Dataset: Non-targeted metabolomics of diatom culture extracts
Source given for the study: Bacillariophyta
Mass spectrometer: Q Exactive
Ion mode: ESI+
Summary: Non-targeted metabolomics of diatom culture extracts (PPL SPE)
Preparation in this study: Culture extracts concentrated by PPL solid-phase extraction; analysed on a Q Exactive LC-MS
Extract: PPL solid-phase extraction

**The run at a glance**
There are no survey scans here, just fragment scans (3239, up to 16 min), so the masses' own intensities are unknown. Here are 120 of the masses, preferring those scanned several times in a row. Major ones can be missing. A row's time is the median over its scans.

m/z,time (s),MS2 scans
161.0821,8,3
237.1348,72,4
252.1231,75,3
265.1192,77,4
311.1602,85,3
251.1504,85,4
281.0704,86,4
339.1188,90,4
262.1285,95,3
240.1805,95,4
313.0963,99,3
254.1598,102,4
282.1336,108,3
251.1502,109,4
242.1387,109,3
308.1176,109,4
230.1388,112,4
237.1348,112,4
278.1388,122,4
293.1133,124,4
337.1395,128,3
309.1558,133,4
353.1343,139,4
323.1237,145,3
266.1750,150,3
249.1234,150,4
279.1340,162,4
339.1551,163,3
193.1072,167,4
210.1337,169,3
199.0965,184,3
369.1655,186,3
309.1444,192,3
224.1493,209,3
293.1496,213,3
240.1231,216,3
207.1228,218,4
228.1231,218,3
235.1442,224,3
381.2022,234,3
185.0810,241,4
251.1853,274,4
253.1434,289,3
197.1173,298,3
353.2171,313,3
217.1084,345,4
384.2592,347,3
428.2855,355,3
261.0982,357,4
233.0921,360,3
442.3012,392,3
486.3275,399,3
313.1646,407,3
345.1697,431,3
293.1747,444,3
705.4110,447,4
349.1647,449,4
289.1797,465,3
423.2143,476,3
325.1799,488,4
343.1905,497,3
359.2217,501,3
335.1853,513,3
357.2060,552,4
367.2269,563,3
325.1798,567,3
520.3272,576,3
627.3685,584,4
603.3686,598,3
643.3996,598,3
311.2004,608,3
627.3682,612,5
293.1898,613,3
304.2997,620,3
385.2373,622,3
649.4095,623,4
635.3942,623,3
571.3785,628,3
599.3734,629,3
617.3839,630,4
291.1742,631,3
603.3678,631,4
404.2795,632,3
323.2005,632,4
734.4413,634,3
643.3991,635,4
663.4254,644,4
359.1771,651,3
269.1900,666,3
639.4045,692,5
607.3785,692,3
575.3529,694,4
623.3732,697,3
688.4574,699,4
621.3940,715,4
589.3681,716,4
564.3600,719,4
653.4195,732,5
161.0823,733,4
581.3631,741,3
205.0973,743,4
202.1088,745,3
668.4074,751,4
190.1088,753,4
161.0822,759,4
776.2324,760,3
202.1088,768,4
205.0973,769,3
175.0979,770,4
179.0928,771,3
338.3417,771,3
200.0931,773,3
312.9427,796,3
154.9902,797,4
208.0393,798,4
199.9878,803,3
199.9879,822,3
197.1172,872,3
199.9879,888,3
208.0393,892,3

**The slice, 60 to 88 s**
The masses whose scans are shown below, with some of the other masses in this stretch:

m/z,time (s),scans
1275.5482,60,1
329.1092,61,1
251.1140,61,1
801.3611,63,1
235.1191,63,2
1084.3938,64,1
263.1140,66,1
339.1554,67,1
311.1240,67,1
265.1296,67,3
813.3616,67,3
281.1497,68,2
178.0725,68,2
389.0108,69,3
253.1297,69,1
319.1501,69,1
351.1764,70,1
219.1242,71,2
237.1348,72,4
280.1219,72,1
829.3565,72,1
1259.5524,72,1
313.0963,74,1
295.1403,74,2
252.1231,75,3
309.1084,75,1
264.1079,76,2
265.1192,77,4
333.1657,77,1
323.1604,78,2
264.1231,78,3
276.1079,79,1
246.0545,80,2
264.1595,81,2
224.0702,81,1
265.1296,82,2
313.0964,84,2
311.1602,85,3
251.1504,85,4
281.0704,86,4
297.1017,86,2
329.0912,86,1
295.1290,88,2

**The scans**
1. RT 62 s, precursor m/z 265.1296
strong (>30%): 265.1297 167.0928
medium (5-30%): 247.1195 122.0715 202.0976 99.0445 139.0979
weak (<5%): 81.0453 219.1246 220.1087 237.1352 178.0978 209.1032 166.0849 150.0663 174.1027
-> Likely formula C12H16N4O3 ([M+H]+, ion C12H17N4O3+). Confidence 0.75.
Fragment ions: m/z 265.1297 precursor; m/z 247.1195 C12H15N4O2+; m/z 237.1352 C11H17N4O2+; m/z 220.1087 C11H14N3O2+; m/z 219.1246 C11H15N4O+; m/z 209.1032 C9H13N4O2+; m/z 202.0976 C11H12N3O+; m/z 178.0978 C9H12N3O+; m/z 167.0928 C7H11N4O+; m/z 139.0979 C6H11N4+; m/z 122.0715 C6H8N3+; m/z 99.0445 C5H7O2+; m/z 81.0453 C4H5N2+

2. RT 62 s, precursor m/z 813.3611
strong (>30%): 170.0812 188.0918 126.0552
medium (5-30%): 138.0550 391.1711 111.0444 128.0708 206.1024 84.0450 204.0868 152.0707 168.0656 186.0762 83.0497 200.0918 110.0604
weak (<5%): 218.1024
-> Composition C33H57N4O19+; not identified further. Confidence 0.91.
Fragment ions: m/z 391.1711 C16H27N2O9+; m/z 218.1024 C9H16NO5+; m/z 206.1024 C8H16NO5+; m/z 204.0868 C8H14NO5+; m/z 200.0918 C9H14NO4+; m/z 188.0918 C8H14NO4+; m/z 186.0762 C8H12NO4+; m/z 170.0812 C8H12NO3+; m/z 168.0656 C8H10NO3+; m/z 152.0707 C8H10NO2+; m/z 138.0550 C7H8NO2+; m/z 128.0708 C6H10NO2+; m/z 126.0552 C6H8NO2+; m/z 111.0444 C6H7O2+; m/z 110.0604 C6H8NO+; m/z 84.0450 C4H6NO+; m/z 83.0497 C5H7O+

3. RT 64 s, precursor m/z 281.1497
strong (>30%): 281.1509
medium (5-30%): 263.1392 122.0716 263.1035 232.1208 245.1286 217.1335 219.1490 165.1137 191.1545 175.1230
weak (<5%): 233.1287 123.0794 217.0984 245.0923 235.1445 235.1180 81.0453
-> Ion formula probably C14H21N2O4+. The call may need more than this one scan. Confidence 0.74.
Fragment ions: m/z 281.1509 precursor; m/z 263.1392 C14H19N2O3+; m/z 245.1286 C14H17N2O2+; m/z 235.1445 C13H19N2O2+; m/z 233.1287 C13H17N2O2+; m/z 232.1208 C13H16N2O2+•; m/z 219.1490 C13H19N2O+; m/z 217.1335 C13H17N2O+; m/z 191.1545 C12H19N2+; m/z 175.1230 C11H15N2+; m/z 81.0453 C4H5N2+

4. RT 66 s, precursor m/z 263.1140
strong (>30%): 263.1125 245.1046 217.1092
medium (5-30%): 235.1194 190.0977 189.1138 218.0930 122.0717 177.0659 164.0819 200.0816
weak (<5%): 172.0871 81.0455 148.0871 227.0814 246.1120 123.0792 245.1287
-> Composition C12H15N4O3+; not identified further. Confidence 1.00.
Fragment ions: m/z 263.1125 precursor; m/z 235.1194 C11H15N4O2+; m/z 218.0930 C11H12N3O2+; m/z 217.1092 C11H13N4O+; m/z 200.0816 C11H10N3O+; m/z 190.0977 C10H12N3O+; m/z 189.1138 C10H13N4+; m/z 177.0659 C9H9N2O2+; m/z 172.0871 C10H10N3+; m/z 164.0819 C8H10N3O+; m/z 148.0871 C8H10N3+; m/z 122.0717 C6H8N3+; m/z 81.0455 C4H5N2+

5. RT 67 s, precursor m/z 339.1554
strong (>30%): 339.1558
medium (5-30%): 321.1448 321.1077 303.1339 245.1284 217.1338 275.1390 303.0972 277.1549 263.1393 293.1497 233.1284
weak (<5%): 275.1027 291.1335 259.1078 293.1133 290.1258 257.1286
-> Likely formula C16H22N2O6 ([M+H]+, ion C16H23N2O6+). Confidence 0.79.
Fragment ions: m/z 339.1558 precursor; m/z 321.1448 C16H21N2O5+; m/z 303.1339 C16H19N2O4+; m/z 293.1497 C15H21N2O4+; m/z 293.1133 C14H17N2O5+; m/z 291.1335 C15H19N2O4+; m/z 290.1258 C15H18N2O4+•; m/z 277.1549 C15H21N2O3+; m/z 275.1390 C15H19N2O3+; m/z 275.1027 C14H15N2O4+; m/z 263.1393 C14H19N2O3+; m/z 259.1078 C14H15N2O3+; m/z 257.1286 C15H17N2O2+; m/z 245.1284 C14H17N2O2+; m/z 233.1284 C13H17N2O2+; m/z 217.1338 C13H17N2O+

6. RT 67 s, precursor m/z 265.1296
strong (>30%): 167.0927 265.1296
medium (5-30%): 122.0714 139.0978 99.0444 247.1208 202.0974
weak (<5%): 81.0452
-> Composition C12H17N4O3+; not identified further. Confidence 1.00.
Fragment ions: m/z 265.1296 precursor; m/z 202.0974 C11H12N3O+; m/z 167.0927 C7H11N4O+; m/z 139.0978 C6H11N4+; m/z 122.0714 C6H8N3+; m/z 99.0444 C5H7O2+

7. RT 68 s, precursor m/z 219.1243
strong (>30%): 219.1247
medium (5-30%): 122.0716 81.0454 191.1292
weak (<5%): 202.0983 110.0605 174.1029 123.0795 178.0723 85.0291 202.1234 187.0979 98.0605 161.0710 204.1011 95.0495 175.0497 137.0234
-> Composition C11H15N4O+; not identified further. Confidence 1.00. Class: Diazines.
Fragment ions: m/z 219.1247 precursor; m/z 202.0983 C11H12N3O+; m/z 191.1292 C10H15N4+; m/z 187.0979 C10H11N4+; m/z 174.1029 C10H12N3+; m/z 161.0710 C9H9N2O+; m/z 122.0716 C6H8N3+; m/z 110.0605 C6H8NO+; m/z 98.0605 C5H8NO+; m/z 95.0495 C6H7O+; m/z 81.0454 C4H5N2+

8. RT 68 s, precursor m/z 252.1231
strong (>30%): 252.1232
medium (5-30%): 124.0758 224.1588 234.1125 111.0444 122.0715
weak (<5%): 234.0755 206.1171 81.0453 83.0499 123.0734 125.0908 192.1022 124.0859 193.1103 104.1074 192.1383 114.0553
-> Likely formula C13H17NO4 ([M+H]+, ion C13H18NO4+). Confidence 0.72.
Fragment ions: m/z 252.1232 precursor; m/z 234.1125 C13H16NO3+; m/z 206.1171 C12H16NO2+; m/z 193.1103 C11H15NO2+•; m/z 192.1022 C11H14NO2+; m/z 124.0758 C7H10NO+; m/z 114.0553 C5H8NO2+; m/z 111.0444 C6H7O2+; m/z 104.1074 C5H14NO+; m/z 83.0499 C5H7O+

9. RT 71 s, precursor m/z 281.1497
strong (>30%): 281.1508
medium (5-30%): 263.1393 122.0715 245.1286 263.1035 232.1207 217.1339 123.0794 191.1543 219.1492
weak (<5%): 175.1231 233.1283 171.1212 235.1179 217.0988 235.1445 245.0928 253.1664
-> Composition C14H21N2O4+; not identified further. This ion alone may not settle the call. Confidence 0.96.
Fragment ions: m/z 281.1508 precursor; m/z 263.1393 C14H19N2O3+; m/z 245.1286 C14H17N2O2+; m/z 235.1445 C13H19N2O2+; m/z 233.1283 C13H17N2O2+; m/z 232.1207 C13H16N2O2+•; m/z 219.1492 C13H19N2O+; m/z 217.1339 C13H17N2O+; m/z 191.1543 C12H19N2+; m/z 175.1231 C11H15N2+

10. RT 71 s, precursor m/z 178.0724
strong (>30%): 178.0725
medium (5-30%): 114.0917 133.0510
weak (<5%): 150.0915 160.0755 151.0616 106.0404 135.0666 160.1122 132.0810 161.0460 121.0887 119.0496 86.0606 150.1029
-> Ion formula probably C7H8N5O+.

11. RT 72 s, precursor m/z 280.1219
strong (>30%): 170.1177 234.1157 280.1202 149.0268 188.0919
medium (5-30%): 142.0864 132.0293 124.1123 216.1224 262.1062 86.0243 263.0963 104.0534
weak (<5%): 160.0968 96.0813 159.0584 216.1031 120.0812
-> Mass differences fit CH2O2 to 234.1157. Ranked ion formulas (unconfirmed): C11H22NO5S+, score 0.80. If right, neutral C11H21NO5S, [M+H]+. If C11H22NO5S+: fragment formulas: 234.1157 C10H20NO3S+, 216.1224 C10H18NO4+, 188.0919 C8H14NO4+, 170.1177 C9H16NO2+, 160.0968 C7H14NO3+, 149.0268 C5H9O3S+, 142.0864 C7H12NO2+, 132.0293 C4H6NO4+, 124.1123 C8H14N+, 104.0534 C4H10NS+, 86.0243 C3H4NO2+.

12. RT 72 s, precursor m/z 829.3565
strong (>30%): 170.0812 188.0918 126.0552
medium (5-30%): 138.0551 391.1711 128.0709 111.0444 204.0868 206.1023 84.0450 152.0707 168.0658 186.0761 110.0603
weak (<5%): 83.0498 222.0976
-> Low-mass fragments fit 170.0812 C8H12NO3+, 168.0658 C8H10NO3+, 152.0707 C8H10NO2+, 138.0551 C7H8NO2+, 128.0709 C6H10NO2+, 126.0552 C6H8NO2+, 111.0444 C6H7O2+, 110.0603 C6H8NO+.

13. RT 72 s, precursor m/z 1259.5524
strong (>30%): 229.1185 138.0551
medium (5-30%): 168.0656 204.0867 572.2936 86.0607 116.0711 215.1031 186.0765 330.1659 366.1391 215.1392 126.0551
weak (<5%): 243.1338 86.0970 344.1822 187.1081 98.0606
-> Low-mass fragments fit 168.0656 C8H10NO3+, 138.0551 C7H8NO2+, 126.0551 C6H8NO2+, 116.0711 C5H10NO2+.

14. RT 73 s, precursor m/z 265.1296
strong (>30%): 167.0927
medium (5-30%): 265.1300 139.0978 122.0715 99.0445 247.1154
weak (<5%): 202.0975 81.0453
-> Likely formula C12H16N4O3 ([M+H]+, ion C12H17N4O3+). Confidence 0.76.
Fragment ions: m/z 265.1300 precursor; m/z 202.0975 C11H12N3O+; m/z 167.0927 C7H11N4O+; m/z 139.0978 C6H11N4+; m/z 122.0715 C6H8N3+; m/z 99.0445 C5H7O2+

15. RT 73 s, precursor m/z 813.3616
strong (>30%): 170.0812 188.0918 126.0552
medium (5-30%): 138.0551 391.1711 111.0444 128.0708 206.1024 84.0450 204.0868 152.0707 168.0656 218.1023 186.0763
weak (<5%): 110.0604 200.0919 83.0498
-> Composition C33H57N4O19+; not identified further. Confidence 0.91.
Fragment ions: m/z 391.1711 C16H27N2O9+; m/z 218.1023 C9H16NO5+; m/z 206.1024 C8H16NO5+; m/z 204.0868 C8H14NO5+; m/z 200.0919 C9H14NO4+; m/z 188.0918 C8H14NO4+; m/z 186.0763 C8H12NO4+; m/z 170.0812 C8H12NO3+; m/z 168.0656 C8H10NO3+; m/z 152.0707 C8H10NO2+; m/z 138.0551 C7H8NO2+; m/z 128.0708 C6H10NO2+; m/z 126.0552 C6H8NO2+; m/z 111.0444 C6H7O2+; m/z 110.0604 C6H8NO+; m/z 84.0450 C4H6NO+; m/z 83.0498 C5H7O+

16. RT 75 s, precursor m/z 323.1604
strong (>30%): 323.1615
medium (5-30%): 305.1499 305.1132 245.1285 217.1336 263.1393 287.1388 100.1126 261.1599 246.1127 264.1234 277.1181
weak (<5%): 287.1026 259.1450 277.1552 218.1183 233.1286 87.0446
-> Ion formula probably C16H23N2O5+. Confidence 0.84.
Fragment ions: m/z 323.1615 precursor; m/z 305.1499 C16H21N2O4+; m/z 287.1388 C16H19N2O3+; m/z 277.1552 C15H21N2O3+; m/z 277.1181 C14H17N2O4+; m/z 264.1234 C14H18NO4+; m/z 263.1393 C14H19N2O3+; m/z 261.1599 C15H21N2O2+; m/z 259.1450 C15H19N2O2+; m/z 246.1127 C14H16NO3+; m/z 245.1285 C14H17N2O2+; m/z 233.1286 C13H17N2O2+; m/z 218.1183 C13H16NO2+; m/z 217.1336 C13H17N2O+; m/z 100.1126 C6H14N+; m/z 87.0446 C4H7O2+

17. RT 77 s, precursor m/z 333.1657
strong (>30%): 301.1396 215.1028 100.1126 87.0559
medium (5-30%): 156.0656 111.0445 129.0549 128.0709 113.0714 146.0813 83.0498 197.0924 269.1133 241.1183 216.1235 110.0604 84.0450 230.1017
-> Likely formula C14H24N2O7 ([M+H]+, ion C14H25N2O7+). Confidence 0.77.
Fragment ions: m/z 301.1396 C13H21N2O6+; m/z 269.1133 C12H17N2O5+; m/z 241.1183 C11H17N2O4+; m/z 230.1017 C10H16NO5+; m/z 216.1235 C10H18NO4+; m/z 215.1028 C9H15N2O4+; m/z 197.0924 C9H13N2O3+; m/z 156.0656 C7H10NO3+; m/z 146.0813 C6H12NO3+; m/z 129.0549 C6H9O3+; m/z 128.0709 C6H10NO2+; m/z 113.0714 C5H9N2O+; m/z 111.0445 C6H7O2+; m/z 110.0604 C6H8NO+; m/z 100.1126 C6H14N+; m/z 87.0559 C3H7N2O+; m/z 84.0450 C4H6NO+; m/z 83.0498 C5H7O+

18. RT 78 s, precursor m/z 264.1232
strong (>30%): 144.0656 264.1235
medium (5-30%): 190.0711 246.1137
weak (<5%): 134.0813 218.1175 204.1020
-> Composition C14H18NO4+; not identified further. Confidence 1.00.
Fragment ions: m/z 264.1235 precursor; m/z 144.0656 C6H10NO3+

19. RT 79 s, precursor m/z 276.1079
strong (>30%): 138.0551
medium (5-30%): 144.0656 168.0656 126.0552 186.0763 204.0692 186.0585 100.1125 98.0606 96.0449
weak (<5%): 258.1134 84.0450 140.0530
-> Composition C11H18NO7+; not identified further. Confidence 1.00. Class: Organooxygen compounds.
Fragment ions: m/z 186.0763 C8H12NO4+; m/z 168.0656 C8H10NO3+; m/z 144.0656 C6H10NO3+; m/z 138.0551 C7H8NO2+; m/z 126.0552 C6H8NO2+; m/z 100.1125 C6H14N+; m/z 98.0606 C5H8NO+; m/z 96.0449 C5H6NO+

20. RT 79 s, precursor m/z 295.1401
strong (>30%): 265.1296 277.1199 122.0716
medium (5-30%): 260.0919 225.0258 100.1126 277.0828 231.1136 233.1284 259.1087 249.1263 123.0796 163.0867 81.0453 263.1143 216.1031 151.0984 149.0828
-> Mass differences fit CH2O to 265.1296. Low-mass fragments fit 122.0716 C6H8N3+.

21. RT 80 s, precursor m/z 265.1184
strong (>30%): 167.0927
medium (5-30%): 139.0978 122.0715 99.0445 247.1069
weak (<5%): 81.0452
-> Ion formula probably C13H17N2O4+. The call may need more than this one scan.

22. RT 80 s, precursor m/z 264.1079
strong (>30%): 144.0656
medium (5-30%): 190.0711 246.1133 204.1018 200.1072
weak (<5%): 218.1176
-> Likely formula C10H17NO7 ([M+H]+, ion C10H18NO7+). Confidence 0.77.
Fragment ions: m/z 190.0711 C7H12NO5+; m/z 144.0656 C6H10NO3+
Candidates for C10H17NO7 [M+H]+, with the chance of each: CC(O)C(NC(CCCC(=O)O)C(=O)O)C(=O)O: 0.10; 2-acetamido-5-(2,3-dihydroxypropoxy)-5-oxopentanoic acid, CC(=O)NC(CCC(=O)OCC(O)CO)C(=O)O: 0.08; other: 0.82

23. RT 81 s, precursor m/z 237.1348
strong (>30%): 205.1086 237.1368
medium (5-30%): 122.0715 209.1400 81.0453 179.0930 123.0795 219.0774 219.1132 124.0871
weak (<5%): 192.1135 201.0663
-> Mass differences fit CO to 209.1400, CH4O to 205.1086. Ranked ion formulas (unconfirmed): C11H17N4O2+, score 0.58. If C11H17N4O2+: assigned product ions: 209.1400 C10H17N4O+, 205.1086 C10H13N4O+, 179.0930 C8H11N4O+, 124.0871 C6H10N3+, 122.0715 C6H8N3+, 81.0453 C4H5N2+.

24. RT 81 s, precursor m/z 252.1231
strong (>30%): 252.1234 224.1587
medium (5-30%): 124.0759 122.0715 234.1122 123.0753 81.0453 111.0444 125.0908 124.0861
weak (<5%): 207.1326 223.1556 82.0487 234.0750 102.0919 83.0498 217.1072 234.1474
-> Composition C13H18NO4+; not identified further. This scan alone may not settle the call.

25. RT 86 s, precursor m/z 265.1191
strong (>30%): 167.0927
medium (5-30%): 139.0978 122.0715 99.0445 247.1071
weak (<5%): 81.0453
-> Low-mass fragments fit 139.0978 C6H11N4+, 122.0715 C6H8N3+, 99.0445 C5H7O2+.

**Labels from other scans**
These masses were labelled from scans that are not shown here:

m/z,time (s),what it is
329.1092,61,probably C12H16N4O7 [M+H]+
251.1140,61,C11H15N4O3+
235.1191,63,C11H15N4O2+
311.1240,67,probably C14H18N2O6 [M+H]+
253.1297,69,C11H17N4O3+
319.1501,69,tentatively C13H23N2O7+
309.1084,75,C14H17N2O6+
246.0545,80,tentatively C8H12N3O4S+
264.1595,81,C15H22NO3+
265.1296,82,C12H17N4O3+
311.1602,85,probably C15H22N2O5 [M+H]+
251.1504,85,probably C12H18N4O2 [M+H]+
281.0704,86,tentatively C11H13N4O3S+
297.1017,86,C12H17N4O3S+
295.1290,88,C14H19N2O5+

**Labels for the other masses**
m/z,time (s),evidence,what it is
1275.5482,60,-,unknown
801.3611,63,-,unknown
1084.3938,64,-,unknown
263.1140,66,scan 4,C12H15N4O3+
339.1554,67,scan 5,probably C16H22N2O6 [M+H]+
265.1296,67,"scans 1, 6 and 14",probably C12H16N4O3 [M+H]+
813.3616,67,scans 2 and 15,C33H57N4O19+
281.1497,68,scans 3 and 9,tentatively C14H21N2O4+
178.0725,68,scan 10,tentatively C7H8N5O+
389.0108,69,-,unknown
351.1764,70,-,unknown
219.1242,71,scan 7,C11H15N4O+
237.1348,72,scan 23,unknown
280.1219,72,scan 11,unknown
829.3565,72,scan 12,unknown
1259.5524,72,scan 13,unknown
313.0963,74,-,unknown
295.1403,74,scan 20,unknown
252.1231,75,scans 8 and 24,probably C13H17NO4 [M+H]+
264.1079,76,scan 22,probably C10H17NO7 [M+H]+
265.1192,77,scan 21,tentatively C13H17N2O4+
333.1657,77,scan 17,probably C14H24N2O7 [M+H]+
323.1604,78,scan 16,tentatively C16H23N2O5+
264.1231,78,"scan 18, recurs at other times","C14H18NO4+ (perhaps background, or a peak's tail)"
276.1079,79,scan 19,C11H18NO7+
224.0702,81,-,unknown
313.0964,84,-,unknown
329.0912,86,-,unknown